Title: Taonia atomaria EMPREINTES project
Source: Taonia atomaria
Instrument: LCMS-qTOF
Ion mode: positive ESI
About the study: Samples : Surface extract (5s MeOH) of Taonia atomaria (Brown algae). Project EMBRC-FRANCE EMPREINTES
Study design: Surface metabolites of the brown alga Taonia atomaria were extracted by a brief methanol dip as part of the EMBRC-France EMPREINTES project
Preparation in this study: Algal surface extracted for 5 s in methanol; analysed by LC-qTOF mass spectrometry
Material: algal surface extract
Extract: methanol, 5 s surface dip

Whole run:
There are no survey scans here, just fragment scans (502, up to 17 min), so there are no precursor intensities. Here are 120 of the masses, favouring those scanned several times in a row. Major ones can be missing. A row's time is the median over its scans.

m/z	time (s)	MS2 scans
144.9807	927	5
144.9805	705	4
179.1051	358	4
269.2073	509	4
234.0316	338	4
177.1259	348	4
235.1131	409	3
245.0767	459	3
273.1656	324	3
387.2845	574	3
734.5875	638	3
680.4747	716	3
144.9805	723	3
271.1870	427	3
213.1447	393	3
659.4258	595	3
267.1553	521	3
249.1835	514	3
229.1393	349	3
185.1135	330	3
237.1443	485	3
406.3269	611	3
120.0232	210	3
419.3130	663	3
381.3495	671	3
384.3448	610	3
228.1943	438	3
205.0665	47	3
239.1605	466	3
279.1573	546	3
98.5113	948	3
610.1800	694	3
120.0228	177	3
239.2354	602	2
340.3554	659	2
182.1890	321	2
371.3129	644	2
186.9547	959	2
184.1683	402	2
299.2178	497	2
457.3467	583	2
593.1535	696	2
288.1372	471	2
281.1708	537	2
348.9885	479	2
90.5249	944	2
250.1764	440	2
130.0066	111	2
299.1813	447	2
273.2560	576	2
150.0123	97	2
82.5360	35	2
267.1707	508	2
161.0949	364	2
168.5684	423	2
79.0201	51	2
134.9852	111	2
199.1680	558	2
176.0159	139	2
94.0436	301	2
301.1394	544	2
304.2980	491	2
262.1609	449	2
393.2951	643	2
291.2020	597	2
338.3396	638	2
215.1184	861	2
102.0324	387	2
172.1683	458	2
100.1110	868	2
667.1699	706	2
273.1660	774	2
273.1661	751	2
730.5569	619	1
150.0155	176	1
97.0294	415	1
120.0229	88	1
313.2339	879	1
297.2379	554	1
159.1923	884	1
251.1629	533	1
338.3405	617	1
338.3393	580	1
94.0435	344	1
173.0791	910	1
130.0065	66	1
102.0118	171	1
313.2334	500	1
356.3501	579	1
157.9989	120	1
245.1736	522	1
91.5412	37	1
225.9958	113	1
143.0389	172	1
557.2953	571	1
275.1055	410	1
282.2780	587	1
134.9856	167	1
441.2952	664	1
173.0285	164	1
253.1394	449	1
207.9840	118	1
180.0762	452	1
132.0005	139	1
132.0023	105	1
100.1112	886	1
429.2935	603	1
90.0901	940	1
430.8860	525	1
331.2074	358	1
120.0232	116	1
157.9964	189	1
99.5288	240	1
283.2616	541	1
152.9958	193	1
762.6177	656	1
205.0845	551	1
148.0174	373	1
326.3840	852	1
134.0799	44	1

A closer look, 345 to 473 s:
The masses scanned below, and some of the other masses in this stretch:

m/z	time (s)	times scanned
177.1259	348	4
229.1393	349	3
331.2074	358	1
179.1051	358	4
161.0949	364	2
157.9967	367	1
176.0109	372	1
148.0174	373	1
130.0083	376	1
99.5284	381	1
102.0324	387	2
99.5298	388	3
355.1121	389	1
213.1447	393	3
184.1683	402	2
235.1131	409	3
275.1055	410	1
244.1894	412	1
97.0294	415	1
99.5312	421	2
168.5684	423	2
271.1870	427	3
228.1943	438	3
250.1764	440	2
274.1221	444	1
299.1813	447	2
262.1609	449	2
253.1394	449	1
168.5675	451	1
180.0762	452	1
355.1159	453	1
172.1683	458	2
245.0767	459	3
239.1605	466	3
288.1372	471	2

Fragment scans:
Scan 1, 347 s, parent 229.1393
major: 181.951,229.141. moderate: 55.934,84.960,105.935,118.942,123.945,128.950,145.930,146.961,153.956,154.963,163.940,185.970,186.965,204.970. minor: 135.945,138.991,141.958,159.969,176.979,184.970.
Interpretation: Likely inorganic or metal-containing ion.

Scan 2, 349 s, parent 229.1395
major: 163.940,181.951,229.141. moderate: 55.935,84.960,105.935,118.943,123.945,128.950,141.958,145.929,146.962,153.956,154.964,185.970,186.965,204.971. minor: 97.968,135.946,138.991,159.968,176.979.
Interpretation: Likely inorganic or metal-containing ion.

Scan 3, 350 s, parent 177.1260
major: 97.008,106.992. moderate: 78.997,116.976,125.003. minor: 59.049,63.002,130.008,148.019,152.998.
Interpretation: Ion formula probably C12H17O+. The call may need more than this one scan. Some main peaks are unassigned, so the spectrum may be mixed.

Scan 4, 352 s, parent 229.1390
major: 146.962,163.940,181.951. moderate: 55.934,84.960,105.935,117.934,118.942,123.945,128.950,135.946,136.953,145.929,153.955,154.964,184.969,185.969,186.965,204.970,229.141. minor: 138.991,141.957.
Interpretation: Likely inorganic or metal-containing ion.

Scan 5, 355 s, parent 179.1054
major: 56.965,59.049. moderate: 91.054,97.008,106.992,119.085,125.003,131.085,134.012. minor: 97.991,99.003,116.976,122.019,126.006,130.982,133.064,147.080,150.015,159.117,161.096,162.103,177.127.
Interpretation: C11H15O2+; most likely C11H14O2 as [M+H]+. No structure assigned. Some main peaks are unassigned, so the spectrum may be mixed.

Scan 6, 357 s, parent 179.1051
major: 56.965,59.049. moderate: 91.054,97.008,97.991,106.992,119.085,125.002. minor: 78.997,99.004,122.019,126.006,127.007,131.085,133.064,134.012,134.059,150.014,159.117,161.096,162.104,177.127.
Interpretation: C11H15O2+; most likely C11H14O2 as [M+H]+. No structure assigned. Some main peaks are unassigned, so the spectrum may be mixed.

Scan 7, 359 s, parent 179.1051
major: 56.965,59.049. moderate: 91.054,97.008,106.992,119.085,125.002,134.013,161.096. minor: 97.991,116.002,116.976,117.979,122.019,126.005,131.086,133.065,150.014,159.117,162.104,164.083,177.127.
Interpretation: C11H15O2+; most likely C11H14O2 as [M+H]+. No structure assigned. Some main peaks are unassigned, so the spectrum may be mixed.

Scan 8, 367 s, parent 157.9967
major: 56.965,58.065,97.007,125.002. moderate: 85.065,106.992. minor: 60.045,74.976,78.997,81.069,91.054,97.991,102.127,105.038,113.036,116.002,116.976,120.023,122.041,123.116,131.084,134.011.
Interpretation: No formula scored well. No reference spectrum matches.

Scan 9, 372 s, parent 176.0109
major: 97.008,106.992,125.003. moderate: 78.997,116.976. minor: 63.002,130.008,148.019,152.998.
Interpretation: Ranked ion formulas (unconfirmed): C4H6N3O3S+ 0.88. Top candidate: [M+H]+ of C4H5N3O3S. If C4H6N3O3S+: assigned ions: 148.019 C3H6N3O2S+, 130.008 C3H4N3OS+, 116.976 C2HN2O2S+. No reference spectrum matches.

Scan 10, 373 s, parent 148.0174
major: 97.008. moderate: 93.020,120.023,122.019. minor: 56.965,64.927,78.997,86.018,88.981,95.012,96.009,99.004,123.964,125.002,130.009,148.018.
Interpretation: Mass differences fit CO to 120.023. Ranked ion formulas (unconfirmed): C3H6N3O2S+ 0.30. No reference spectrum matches.

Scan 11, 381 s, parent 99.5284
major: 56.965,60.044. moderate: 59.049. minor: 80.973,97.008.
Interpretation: No formula scored well. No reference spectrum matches.

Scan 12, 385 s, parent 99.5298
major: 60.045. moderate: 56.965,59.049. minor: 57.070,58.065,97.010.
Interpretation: No formula scored well. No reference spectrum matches.

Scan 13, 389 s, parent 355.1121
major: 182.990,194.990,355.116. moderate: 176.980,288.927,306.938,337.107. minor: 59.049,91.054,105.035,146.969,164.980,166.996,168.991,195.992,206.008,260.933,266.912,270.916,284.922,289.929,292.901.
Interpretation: Ion formula probably C18H20NaO6+.
Peak assignments:
- m/z 355.116 precursor
- m/z 337.107 C18H18NaO5+
- m/z 194.990 C6H4NaO6+
- m/z 182.990 C5H4NaO6+
- m/z 166.996 C5H4NaO5+
- m/z 105.035 C7H5O+
- m/z 91.054 C7H7+
- m/z 59.049 C3H7O+

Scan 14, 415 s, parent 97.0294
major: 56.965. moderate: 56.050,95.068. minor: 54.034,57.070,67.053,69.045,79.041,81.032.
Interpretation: No formula scored well. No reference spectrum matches.

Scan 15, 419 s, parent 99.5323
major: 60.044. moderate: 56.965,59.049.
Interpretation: No formula scored well. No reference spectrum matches.

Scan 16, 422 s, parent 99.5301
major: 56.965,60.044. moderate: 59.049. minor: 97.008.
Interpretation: No formula scored well. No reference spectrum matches.

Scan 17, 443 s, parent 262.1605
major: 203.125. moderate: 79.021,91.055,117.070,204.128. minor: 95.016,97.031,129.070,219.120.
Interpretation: Small ions: 129.070 C10H9+, 117.070 C9H9+, 91.055 C7H7+. Often a marker: 91.055 (benzyl or tropylium); isomers are possible. No formula scored well. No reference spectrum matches.

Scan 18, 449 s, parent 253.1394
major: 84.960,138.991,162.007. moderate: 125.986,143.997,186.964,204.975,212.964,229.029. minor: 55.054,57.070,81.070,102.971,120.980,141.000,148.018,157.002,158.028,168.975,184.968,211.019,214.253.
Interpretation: Ion formula probably C12H22NaO4+. The call may need more than this one scan. Some main peaks are unassigned, so the spectrum may be mixed.

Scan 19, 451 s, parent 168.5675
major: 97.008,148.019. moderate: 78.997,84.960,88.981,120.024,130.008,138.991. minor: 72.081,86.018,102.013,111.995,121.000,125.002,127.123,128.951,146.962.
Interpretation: No formula scored well. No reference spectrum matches.

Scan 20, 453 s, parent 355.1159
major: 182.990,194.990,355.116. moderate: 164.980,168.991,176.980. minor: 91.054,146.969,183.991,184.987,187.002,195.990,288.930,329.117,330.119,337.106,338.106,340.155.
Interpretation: Ion formula probably C18H20NaO6+. This scan alone may not settle the call.
Peak assignments:
- m/z 355.116 precursor
- m/z 337.106 C18H18NaO5+
- m/z 194.990 C6H4NaO6+
- m/z 182.990 C5H4NaO6+
- m/z 91.054 C7H7+

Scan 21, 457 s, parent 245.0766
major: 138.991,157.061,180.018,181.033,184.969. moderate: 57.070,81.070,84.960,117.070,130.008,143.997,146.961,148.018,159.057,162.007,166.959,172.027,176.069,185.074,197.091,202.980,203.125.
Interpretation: Ion formula probably C12H14NaO4+. Some main peaks are unassigned, so the spectrum may be mixed.

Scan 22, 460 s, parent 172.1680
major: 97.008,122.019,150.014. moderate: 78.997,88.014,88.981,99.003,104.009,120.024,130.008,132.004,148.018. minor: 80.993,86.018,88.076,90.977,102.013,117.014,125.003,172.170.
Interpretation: Ion formula probably C10H22NO+. Some main peaks are unassigned, so the spectrum may be mixed.

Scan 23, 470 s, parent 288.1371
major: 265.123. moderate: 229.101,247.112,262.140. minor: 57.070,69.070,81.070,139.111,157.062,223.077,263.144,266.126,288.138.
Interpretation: Small ions: 81.070 C6H9+, 69.070 C5H9+, 57.070 C4H9+. No formula scored well. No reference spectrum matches.

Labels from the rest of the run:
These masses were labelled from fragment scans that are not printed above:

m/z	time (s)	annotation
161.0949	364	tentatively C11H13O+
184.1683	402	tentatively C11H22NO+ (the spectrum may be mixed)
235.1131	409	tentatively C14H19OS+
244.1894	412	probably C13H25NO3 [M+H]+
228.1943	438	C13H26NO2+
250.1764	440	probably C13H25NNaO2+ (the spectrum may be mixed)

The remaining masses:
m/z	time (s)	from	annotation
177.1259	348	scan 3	tentatively C12H17O+ (the spectrum may be mixed)
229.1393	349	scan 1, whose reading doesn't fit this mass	unassigned
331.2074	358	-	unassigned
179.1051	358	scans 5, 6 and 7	probably C11H14O2 [M+H]+ (the spectrum may be mixed)
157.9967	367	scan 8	unassigned
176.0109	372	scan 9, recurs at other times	unassigned (perhaps background, or a peak's tail)
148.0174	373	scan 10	unassigned
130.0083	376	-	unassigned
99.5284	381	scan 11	unassigned
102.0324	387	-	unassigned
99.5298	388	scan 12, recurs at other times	unassigned (perhaps background, or a peak's tail)
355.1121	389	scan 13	tentatively C18H20NaO6+
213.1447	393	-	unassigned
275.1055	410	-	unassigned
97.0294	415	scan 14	unassigned
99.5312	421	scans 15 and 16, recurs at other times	unassigned (perhaps background, or a peak's tail)
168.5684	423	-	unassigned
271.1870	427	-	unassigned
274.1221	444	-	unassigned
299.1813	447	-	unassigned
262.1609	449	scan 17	unassigned
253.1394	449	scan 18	tentatively C12H22NaO4+ (the spectrum may be mixed)
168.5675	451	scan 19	unassigned
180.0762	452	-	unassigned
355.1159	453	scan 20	tentatively C18H20NaO6+
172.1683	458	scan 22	tentatively C10H22NO+ (the spectrum may be mixed)
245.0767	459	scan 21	tentatively C12H14NaO4+ (the spectrum may be mixed)
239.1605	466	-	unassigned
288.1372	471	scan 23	unassigned